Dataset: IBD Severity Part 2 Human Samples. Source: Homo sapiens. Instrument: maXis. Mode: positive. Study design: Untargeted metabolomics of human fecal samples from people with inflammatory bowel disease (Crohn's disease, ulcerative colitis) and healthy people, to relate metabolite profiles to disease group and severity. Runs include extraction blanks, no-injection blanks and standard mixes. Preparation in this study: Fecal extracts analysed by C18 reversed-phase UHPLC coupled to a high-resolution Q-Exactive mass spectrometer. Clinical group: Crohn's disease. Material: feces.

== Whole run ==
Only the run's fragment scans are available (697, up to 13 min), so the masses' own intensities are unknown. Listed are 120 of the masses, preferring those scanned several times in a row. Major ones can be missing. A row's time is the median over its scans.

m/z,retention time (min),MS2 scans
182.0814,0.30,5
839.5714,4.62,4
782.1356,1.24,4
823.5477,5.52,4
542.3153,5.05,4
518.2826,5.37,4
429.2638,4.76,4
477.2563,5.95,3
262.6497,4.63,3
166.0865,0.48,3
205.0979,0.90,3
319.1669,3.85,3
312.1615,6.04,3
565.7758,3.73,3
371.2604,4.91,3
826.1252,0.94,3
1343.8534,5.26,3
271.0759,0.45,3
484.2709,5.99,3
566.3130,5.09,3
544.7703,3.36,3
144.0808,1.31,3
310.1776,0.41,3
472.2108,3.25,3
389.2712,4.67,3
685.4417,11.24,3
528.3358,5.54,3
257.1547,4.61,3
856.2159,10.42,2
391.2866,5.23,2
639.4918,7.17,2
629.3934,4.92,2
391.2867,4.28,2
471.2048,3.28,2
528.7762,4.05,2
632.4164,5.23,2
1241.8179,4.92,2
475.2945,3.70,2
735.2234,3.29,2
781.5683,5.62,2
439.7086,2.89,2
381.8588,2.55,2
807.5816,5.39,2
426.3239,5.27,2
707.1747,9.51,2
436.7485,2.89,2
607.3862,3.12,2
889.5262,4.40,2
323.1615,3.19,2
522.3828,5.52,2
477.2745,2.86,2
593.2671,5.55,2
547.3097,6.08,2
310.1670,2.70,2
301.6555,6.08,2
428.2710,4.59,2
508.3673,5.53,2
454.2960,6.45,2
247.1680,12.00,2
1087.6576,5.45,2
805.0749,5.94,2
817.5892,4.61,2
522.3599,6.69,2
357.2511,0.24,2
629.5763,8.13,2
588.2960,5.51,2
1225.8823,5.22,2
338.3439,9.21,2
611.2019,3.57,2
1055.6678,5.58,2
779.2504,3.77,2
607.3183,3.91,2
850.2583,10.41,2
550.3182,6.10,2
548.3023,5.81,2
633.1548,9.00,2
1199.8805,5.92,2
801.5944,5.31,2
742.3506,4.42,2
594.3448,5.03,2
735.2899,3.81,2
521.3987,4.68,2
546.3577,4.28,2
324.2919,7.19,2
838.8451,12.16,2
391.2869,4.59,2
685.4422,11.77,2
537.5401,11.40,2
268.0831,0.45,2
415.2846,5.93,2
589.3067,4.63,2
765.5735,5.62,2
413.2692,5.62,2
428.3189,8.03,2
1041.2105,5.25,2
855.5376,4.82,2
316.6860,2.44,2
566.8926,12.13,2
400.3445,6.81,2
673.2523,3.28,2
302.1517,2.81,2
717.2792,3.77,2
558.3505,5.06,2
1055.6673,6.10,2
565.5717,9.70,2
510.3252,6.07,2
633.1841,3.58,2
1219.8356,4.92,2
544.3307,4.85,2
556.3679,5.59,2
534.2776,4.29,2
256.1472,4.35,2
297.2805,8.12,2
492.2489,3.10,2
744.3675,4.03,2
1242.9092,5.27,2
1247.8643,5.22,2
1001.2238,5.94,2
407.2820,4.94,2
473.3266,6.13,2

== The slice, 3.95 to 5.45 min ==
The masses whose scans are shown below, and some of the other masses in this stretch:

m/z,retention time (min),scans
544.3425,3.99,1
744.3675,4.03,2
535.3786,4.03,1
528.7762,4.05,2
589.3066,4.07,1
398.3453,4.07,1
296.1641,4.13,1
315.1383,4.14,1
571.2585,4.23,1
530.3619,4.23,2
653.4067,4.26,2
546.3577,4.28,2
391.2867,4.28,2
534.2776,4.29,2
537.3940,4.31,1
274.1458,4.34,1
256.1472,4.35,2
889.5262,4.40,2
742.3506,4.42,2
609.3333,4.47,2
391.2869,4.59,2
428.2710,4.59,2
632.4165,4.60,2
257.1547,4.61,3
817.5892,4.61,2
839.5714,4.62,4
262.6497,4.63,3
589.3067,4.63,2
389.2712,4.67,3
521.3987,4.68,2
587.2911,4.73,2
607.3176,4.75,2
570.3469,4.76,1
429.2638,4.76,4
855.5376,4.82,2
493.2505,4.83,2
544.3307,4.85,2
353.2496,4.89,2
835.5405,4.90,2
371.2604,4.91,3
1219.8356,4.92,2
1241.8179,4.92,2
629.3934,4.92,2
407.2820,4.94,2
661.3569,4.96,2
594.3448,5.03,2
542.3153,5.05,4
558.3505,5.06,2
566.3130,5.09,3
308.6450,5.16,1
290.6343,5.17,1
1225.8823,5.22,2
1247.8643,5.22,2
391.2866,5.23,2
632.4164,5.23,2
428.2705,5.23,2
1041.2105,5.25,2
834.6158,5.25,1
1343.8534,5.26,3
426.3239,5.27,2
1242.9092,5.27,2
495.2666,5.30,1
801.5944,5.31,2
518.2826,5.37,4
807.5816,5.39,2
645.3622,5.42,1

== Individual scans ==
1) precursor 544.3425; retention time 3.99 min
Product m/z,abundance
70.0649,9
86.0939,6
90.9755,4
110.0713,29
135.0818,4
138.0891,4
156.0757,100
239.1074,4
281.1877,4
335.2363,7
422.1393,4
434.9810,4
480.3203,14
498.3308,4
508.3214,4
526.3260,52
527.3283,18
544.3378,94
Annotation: Level 3: related to the [M+H]+ ion of His-CDCA, CC(CCC(=O)NC(Cc1c[nH]cn1)C(=O)O)C1CCC2C3C(O)CC4CC(O)CCC4(C)C3CCC12C, with +O -H2 (+13.9793 Da). Likely C30H45N3O6, observed as [M+H]+. The link is tentative.
Fragment ions:
- 110.0713: C5H8N3+
- 156.0757: C6H10N3O2+
- 335.2363: C24H31O+
- 544.3378: precursor

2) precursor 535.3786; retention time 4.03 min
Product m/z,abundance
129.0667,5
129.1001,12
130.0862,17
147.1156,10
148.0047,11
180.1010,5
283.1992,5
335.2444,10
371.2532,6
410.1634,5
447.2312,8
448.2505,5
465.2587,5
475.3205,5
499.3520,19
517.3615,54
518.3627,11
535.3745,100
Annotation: C30H51N2O6+; most likely C30H50N2O6 as [M+H]+. No structure assigned. Confidence 0.82. Class: Steroids and steroid derivatives.
Possible structures for C30H50N2O6 [M+H]+ (probability):
- CC(CCC(=O)NC(CCCCN)C(=O)O)C1CCC2C3C(=O)C(O)C4CC(O)CCC4(C)C3CCC12C (in silico): 0.10
- CC(CCC(=O)NC(CCCCN)C(=O)O)C1CCC2C3C(O)CC4CC(O)CCC4(C)C3CC(=O)C12C (in silico): 0.05
- other: 0.85
Fragment ions:
- 130.0862: C6H12NO2+
- 147.1156: C11H15+
- 180.1010: C10H14NO2+
- 283.1992: C15H27N2O3+
- 335.2444: C20H33NO3+•
- 499.3520: C30H47N2O4+ (2 H2O lost)
- 517.3615: C30H49N2O5+ (H2O lost)
- 535.3745: precursor

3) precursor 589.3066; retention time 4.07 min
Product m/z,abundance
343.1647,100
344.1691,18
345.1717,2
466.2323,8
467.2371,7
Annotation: Tentatively C=CC1=C(C)C(CC2=NC(=Cc3[nH]c(CC4NC(=O)C(C)=C4CC)c(C)c3CCC(=O)O)C(CCC(=O)O)=C2C)NC1=O (C33H40N4O6, [M+H]+). Confidence 0.58. Class: Tetrapyrroles and derivatives.
Possible structures for C33H40N4O6 [M+H]+ (probability):
- C=CC1=C(C)C(CC2=NC(=Cc3[nH]c(CC4NC(=O)C(C)=C4CC)c(C)c3CCC(=O)O)C(CCC(=O)O)=C2C)NC1=O: 0.58
- other: 0.42
Fragment ions:
- 467.2371: C28H35O6+

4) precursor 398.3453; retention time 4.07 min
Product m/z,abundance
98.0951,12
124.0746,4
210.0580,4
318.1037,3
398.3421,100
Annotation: Tentative composition C27H44NO+. Confidence 0.76.
Fragment ions:
- 98.0951: C6H12N+
- 124.0746: C7H10NO+
- 398.3421: precursor

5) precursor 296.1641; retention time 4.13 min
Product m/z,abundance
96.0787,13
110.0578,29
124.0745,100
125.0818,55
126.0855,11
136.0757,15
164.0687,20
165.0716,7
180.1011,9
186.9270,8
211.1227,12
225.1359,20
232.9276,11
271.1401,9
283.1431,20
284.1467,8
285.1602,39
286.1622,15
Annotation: Low-mass fragments fit 136.0757 C8H10NO+.

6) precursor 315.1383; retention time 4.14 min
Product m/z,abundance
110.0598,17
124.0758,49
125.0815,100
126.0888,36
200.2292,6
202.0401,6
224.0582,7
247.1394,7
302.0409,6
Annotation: Low-mass fragments fit 124.0758 C7H10NO+, 110.0598 C6H8NO+.

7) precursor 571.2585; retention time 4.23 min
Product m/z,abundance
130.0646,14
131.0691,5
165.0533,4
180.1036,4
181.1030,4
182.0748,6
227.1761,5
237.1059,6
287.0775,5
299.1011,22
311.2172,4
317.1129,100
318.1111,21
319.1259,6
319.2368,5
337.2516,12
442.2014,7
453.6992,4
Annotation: C32H35N4O6+; most likely C32H34N4O6 as [M+H]+. No structure assigned. Confidence 0.78.
Fragment ions:
- 130.0646: C9H8N+
- 165.0533: C9H9O3+
- 182.0748: C4H12N3O5+
- 237.1059: C8H17N2O6+
- 299.1011: C16H15N2O4+
- 318.1111: C20H16NO3+
- 319.1259: C16H19N2O5+

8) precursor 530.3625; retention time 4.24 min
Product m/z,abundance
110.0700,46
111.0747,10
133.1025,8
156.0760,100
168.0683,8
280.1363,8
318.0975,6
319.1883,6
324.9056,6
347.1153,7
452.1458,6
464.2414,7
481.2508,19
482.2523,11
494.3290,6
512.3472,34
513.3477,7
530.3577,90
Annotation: Tentative composition C30H48N3O5+. A better scan would help confirm this. Confidence 0.78.
Fragment ions:
- 110.0700: C5H8N3+
- 156.0760: C6H10N3O2+
- 319.1883: C19H27O4+
- 512.3472: C30H46N3O4+ (H2O lost)
- 530.3577: precursor

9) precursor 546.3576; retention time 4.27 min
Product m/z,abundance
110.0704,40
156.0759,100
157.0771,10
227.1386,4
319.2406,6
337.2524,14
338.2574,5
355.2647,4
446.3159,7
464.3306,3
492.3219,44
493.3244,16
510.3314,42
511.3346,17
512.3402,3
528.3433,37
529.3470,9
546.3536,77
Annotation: Level 2: His-CA | C30H47N3O6 | [M+H]+ | CC(CCC(=O)NC(Cc1c[nH]cn1)C(=O)O)C1CCC2C3C(O)CC4CC(O)CCC4(C)C3CC(O)C12C.
Fragment ions:
- 110.0704: C5H8N3+ histidine immonium
- 156.0759: C6H10N3O2+
- 319.2406: C24H31+
- 337.2524: C24H33O+
- 446.3159: C29H40N3O+
- 464.3306: C27H46NO5+ (C3H2N2O lost)
- 492.3219: C30H42N3O3+ (3 H2O lost)
- 510.3314: C30H44N3O4+ (2 H2O lost)
- 528.3433: C30H46N3O5+ (H2O lost)
- 546.3536: precursor

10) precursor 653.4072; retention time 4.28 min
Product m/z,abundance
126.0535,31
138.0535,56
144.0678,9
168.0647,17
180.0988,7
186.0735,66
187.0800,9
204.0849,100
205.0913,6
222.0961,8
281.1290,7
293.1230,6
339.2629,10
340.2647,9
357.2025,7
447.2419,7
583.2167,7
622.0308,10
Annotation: C34H57N2O10+; most likely C34H56N2O10 as [M+H]+. No structure assigned. Confidence 0.95.
Fragment ions:
- 126.0535: C6H8NO2+
- 138.0535: C7H8NO2+
- 168.0647: C8H10NO3+
- 186.0735: C8H12NO4+
- 204.0849: C8H14NO5+
- 222.0961: C8H16NO6+
- 281.1290: C22H17+
- 293.1230: C12H21O8+
- 339.2629: C19H35N2O3+
- 357.2025: C22H29O4+

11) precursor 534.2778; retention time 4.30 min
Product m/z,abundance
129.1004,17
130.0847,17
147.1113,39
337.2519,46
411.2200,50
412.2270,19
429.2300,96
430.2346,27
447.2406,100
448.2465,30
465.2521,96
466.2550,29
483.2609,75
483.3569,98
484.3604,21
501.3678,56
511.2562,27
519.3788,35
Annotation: Low-mass fragments fit 147.1113 C6H15N2O2+.

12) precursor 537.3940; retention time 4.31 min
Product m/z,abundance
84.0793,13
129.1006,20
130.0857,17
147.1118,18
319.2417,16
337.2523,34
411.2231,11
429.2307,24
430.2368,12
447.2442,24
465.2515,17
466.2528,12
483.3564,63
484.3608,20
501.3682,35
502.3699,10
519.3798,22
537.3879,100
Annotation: C30H53N2O6+; most likely C30H52N2O6 as [M+H]+. No structure assigned.

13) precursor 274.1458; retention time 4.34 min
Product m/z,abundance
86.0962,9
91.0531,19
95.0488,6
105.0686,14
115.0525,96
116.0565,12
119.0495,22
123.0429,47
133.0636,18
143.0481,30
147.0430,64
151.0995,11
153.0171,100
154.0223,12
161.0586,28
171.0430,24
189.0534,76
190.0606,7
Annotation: Composition C16H20NO3+; not identified further. A better scan would help confirm this. Confidence 0.92.
Fragment ions:
- 86.0962: C5H12N+
- 91.0531: C7H7+
- 95.0488: C6H7O+
- 105.0686: C8H9+
- 115.0525: C9H7+
- 119.0495: C8H7O+
- 123.0429: C7H7O2+
- 133.0636: C9H9O+
- 143.0481: C10H7O+
- 147.0430: C9H7O2+
- 161.0586: C10H9O2+
- 171.0430: C11H7O2+
- 189.0534: C11H9O3+ (C5H11N lost)

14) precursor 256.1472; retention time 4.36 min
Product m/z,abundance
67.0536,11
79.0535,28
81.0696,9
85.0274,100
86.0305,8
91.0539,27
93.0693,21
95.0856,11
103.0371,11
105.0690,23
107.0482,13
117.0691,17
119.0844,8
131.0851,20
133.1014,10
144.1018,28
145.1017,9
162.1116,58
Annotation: Low-mass fragments fit 133.1014 C10H13+, 119.0844 C9H11+, 105.0690 C8H9+, 95.0856 C7H11+, 93.0693 C7H9+, 91.0539 C7H7+, 81.0696 C6H9+, 79.0535 C6H7+, 67.0536 C5H7+.

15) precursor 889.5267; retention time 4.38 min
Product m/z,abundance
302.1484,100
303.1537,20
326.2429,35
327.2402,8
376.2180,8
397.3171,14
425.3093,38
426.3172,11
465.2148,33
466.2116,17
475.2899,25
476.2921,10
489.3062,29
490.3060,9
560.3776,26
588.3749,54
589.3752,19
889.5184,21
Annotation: Tentatively CC(C)CC(N)C(=O)NC(CC(C)C)C(=O)NC(C(=O)NC(C(=O)NC(Cc1ccc(O)cc1)C(=O)N1CCCC1C(=O)NC(Cc1c[nH]c2ccccc12)C(=O)O)C(C)C)C(C)C or a related isomer (C47H68N8O9, [M+H]+). Confidence 0.66.
Fragment ions:
- 302.1484: C16H20N3O3+
- 327.2402: C21H31N2O+
- 889.5184: precursor

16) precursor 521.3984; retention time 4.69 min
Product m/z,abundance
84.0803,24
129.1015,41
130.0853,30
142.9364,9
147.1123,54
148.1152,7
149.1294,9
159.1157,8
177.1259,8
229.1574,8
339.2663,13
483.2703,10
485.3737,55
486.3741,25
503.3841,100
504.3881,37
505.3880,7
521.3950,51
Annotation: Lys-DCA, CC(CCC(=O)NC(CCCCN)C(=O)O)C1CCC2C3CCC4CC(O)CCC4(C)C3CC(O)C12C or a close isomer (C30H52N2O5, [M+H]+). Confidence 0.93. Class: Steroids and steroid derivatives.
Possible structures for C30H52N2O5 [M+H]+ (probability):
- Lys-DCA, CC(CCC(=O)NC(CCCCN)C(=O)O)C1CCC2C3CCC4CC(O)CCC4(C)C3CC(O)C12C: 0.14
- CC(CCC(=O)NCCCCC(N)C(=O)O)C1CCC2C3CCC4CC(O)CCC4(C)C3CC(O)C12C: 0.03
- other: 0.83
Fragment ions:
- 84.0803: C5H10N+
- 129.1015: C6H13N2O+
- 130.0853: C6H12NO2+
- 147.1123: C6H15N2O2+
- 159.1157: C12H15+
- 177.1259: C12H17O+
- 229.1574: C16H21O+
- 485.3737: C30H49N2O3+ (2 H2O lost)
- 503.3841: C30H51N2O4+ (H2O lost)
- 521.3950: precursor

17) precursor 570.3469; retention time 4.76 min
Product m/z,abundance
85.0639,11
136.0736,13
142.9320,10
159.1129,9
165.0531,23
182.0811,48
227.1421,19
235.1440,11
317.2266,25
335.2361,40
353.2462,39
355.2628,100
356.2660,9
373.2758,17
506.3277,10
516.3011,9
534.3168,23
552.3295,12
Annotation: C33H48NO7+; most likely C33H47NO7 as [M+H]+. No structure assigned. Confidence 0.78.
Possible structures for C33H47NO7 [M+H]+ (probability):
- CC(CCC(=O)NC(Cc1ccc(O)cc1)C(=O)O)C1CCC2C3C(O)CC4CC(=O)CCC4(C)C3CC(O)C12C (in silico): 0.12
- CC(CCC(=O)NC(Cc1ccc(O)cc1)C(=O)O)C1CCC2C3C(=O)CC4CC(O)CCC4(C)C3CC(O)C12C (in silico): 0.04
- other: 0.84
Fragment ions:
- 85.0639: C5H9O+
- 136.0736: C8H10NO+
- 165.0531: C9H9O3+
- 182.0811: C9H12NO3+
- 227.1421: C16H19O+
- 335.2361: C24H31O+
- 353.2462: C24H33O2+
- 355.2628: C24H35O2+
- 373.2758: C27H35N+•
- 534.3168: C33H44NO5+ (2 H2O lost)
- 552.3295: C33H46NO6+ (H2O lost)

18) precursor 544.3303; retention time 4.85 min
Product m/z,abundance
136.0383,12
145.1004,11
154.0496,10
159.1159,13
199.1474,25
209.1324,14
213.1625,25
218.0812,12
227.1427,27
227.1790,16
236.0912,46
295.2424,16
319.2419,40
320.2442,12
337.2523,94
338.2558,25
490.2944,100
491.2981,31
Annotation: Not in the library, but it fragments like Tyr-CA (CC(CCC(=O)NC(Cc1ccc(O)cc1)C(=O)O)C1CCC2C3C(O)CC4CC(O)CCC4(C)C3CC(O)C12C) offset by -28.0313 = -C2H4. Likely C31H45NO7, observed as [M+H]+. Treat the relationship as a lead only.
Fragment ions:
- 145.1004: C11H13+
- 154.0496: C7H8NO3+
- 159.1159: C12H15+
- 199.1474: C15H19+
- 209.1324: C16H17+
- 213.1625: C16H21+
- 227.1427: C16H19O+
- 227.1790: C17H23+
- 319.2419: C24H31+
- 337.2523: C24H33O+
- 490.2944: C31H40NO4+ (3 H2O lost)

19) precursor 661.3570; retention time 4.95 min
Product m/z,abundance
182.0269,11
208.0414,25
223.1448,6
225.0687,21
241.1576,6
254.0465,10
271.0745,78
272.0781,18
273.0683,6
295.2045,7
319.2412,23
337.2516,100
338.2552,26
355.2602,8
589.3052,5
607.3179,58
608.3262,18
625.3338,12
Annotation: C35H53N2O8S+; most likely C35H52N2O8S as [M+H]+. No structure assigned. Confidence 0.93. Class: Steroids and steroid derivatives.
Possible structures for C35H52N2O8S [M+H]+ (probability):
- CC(=O)Nc1ccc(O)c(SCC(NC(=O)CCC(C)C2CCC3C4C(O)CC5CC(O)CCC5(C)C4CC(O)C23C)C(=O)O)c1 (in silico): 0.22
- other: 0.78
Fragment ions:
- 182.0269: C8H8NO2S+
- 208.0414: C10H10NO2S+
- 223.1448: C9H23N2O2S+
- 241.1576: C17H21O+
- 254.0465: C11H12NO4S+
- 355.2602: C24H35O2+
- 589.3052: C35H45N2O4S+
- 607.3179: C35H47N2O5S+ (3 H2O lost)
- 608.3262: C35H48N2O5S+•

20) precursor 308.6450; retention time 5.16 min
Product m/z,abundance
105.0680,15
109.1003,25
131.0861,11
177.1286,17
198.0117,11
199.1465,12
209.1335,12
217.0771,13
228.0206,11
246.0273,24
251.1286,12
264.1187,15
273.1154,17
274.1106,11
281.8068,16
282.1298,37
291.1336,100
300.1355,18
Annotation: Unassigned.

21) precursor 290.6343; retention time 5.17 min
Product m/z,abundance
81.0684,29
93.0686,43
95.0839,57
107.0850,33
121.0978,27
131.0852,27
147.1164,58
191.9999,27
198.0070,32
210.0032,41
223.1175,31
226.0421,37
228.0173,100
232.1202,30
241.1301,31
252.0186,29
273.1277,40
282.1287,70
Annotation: No confident match or formula.

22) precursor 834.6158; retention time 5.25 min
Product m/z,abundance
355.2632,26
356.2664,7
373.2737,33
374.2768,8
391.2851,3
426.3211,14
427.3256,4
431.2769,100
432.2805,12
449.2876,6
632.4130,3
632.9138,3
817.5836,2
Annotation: Composition C48H84NO10+; not identified further. Confidence 0.97. Class: Steroids and steroid derivatives.
Fragment ions:
- 355.2632: C24H35O2+
- 426.3211: C24H44NO5+
- 431.2769: C26H39O5+
- 449.2876: C26H41O6+

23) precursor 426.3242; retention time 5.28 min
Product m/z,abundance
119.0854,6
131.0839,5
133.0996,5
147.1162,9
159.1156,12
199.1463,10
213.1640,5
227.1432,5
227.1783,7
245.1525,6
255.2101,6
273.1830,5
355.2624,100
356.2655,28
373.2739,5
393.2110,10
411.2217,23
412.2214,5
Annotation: cholic acid, CC(CCC(=O)O)C1CCC2C3C(O)CC4CC(O)CCC4(C)C3CC(O)C12C or a close isomer (C24H40O5, [M+NH4]+). Confidence 0.98. Class: Steroids and steroid derivatives.
Possible structures for C24H40O5 [M+NH4]+ (probability):
- cholic acid, CC(CCC(=O)O)C1CCC2C3C(O)CC4CC(O)CCC4(C)C3CC(O)C12C: 0.42
- CC(CCC(=O)O)C1C(O)CC2C3C(O)CC4CCCCC4(C)C3CC(O)C21C: 0.06
- CC(CCC(=O)O)C1CC(O)C2C3CCC4CC(O)CCC4(C)C3C(O)CC12C: 0.06
- avicholic acid, CC(CCC(=O)O)C1C(O)CC2C3C(O)CC4CC(O)CCC4(C)C3CCC21C: 0.05
- CC(CCC(=O)O)C1CCC2C3C(O)CC4CC(O)CCC4(C)C3C(O)CC12C: 0.03
- other: 0.38
Fragment ions:
- 119.0854: C9H11+
- 131.0839: C10H11+
- 133.0996: C10H13+
- 147.1162: C11H15+
- 159.1156: C12H15+
- 199.1463: C15H19+
- 227.1783: C17H23+
- 355.2624: C24H35O2+
- 373.2739: C24H37O3+ (2 H2O + NH3 lost)

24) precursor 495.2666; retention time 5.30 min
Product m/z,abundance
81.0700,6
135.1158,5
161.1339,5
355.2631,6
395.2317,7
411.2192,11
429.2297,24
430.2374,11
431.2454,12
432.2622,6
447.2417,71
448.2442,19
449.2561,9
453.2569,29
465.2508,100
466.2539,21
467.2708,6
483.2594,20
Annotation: Mass differences fit CH2O to 465.2508, CH2O2 + H2O to 431.2454. Low-mass fragments fit 135.1158 C10H15+, 81.0700 C6H9+.

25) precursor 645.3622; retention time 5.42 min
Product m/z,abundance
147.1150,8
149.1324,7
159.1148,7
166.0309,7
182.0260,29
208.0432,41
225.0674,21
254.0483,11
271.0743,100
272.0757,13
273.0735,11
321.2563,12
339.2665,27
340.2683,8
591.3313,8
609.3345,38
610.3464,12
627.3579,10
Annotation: Mass differences fit 2 H2O to 609.3345. Low-mass fragments fit 149.1324 C11H17+.

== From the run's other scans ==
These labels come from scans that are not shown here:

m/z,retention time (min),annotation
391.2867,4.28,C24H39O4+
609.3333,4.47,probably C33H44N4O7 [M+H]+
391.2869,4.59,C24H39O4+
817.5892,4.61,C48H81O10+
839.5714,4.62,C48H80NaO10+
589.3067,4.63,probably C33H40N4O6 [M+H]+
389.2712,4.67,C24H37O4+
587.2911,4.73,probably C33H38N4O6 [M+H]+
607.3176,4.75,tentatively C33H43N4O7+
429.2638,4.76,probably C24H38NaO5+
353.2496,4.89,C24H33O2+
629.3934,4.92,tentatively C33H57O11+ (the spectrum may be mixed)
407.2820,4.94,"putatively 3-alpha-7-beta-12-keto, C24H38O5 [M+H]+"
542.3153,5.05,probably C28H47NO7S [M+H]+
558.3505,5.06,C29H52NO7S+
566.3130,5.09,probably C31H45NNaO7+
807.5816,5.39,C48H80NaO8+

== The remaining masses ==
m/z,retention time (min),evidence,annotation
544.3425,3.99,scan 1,probably C30H45N3O6 [M+H]+
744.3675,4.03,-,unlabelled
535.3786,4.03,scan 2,probably C30H50N2O6 [M+H]+
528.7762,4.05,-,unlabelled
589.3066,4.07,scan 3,"tentatively C=CC1=C(C)C(CC2=NC(=Cc3[nH]c(CC4NC(=O)C(C)=C4CC)c(C)c3CCC(=O)O)C(CCC(=O)O)=C2C)NC1=O, C33H40N4O6 [M+H]+"
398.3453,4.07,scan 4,tentatively C27H44NO+
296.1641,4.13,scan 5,unlabelled
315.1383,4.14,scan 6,unlabelled
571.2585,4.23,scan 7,probably C32H34N4O6 [M+H]+
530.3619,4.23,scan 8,tentatively C30H48N3O5+
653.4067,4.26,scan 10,probably C34H56N2O10 [M+H]+
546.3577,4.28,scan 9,"putatively His-CA, C30H47N3O6 [M+H]+"
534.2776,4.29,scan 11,unlabelled
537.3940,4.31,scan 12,probably C30H52N2O6 [M+H]+
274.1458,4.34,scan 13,probably C16H20NO3+
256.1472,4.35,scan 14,unlabelled
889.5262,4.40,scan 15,"tentatively CC(C)CC(N)C(=O)NC(CC(C)C)C(=O)NC(C(=O)NC(C(=O)NC(Cc1ccc(O)cc1)C(=O)N1CCCC1C(=O)NC(Cc1c[nH]c2ccccc12)C(=O)O)C(C)C)C(C)C or an isomer, C47H68N8O9 [M+H]+"
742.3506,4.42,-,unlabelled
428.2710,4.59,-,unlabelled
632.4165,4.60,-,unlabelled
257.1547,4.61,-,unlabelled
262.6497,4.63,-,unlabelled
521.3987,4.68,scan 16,"Lys-DCA or an isomer, C30H52N2O5 [M+H]+"
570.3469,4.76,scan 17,probably C33H47NO7 [M+H]+
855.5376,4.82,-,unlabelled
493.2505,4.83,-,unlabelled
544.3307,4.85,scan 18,probably C31H45NO7 [M+H]+
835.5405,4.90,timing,probably [2M+Na]+ of the molecule that gives 407.2820 (putatively 3-alpha-7-beta-12-keto)
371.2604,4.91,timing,probably [M+H-2H2O]+ of the molecule that gives 407.2820 (putatively 3-alpha-7-beta-12-keto)
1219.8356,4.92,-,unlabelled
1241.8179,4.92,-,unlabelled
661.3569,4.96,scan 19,probably C35H52N2O8S [M+H]+
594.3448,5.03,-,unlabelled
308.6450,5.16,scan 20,unlabelled
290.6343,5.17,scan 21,unlabelled
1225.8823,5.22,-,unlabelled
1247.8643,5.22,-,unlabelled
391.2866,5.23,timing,probably [M+H-H2O]+ of the molecule that gives 426.3239 (cholic acid or an isomer)
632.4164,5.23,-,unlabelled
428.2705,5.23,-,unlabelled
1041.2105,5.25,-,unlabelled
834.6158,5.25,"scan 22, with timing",probably [2M+NH4]+ of the molecule that gives 426.3239 (cholic acid or an isomer)
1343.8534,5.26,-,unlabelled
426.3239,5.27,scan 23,"cholic acid or an isomer, C24H40O5 [M+NH4]+"
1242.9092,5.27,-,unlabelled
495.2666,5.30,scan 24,unlabelled
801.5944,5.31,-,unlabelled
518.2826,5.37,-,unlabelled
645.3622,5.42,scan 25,unlabelled

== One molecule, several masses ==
- At 4.94 min, 3 masses probably come from one molecule, putatively 3-alpha-7-beta-12-keto (C24H38O5): 407.2820 [M+H]+, 371.2604 [M+H-2H2O]+ and 835.5405 [2M+Na]+.
- At 5.27 min, 3 masses probably come from one molecule, cholic acid or an isomer (C24H40O5): 426.3239 [M+NH4]+, 391.2866 [M+H-H2O]+ and 834.6158 [2M+NH4]+.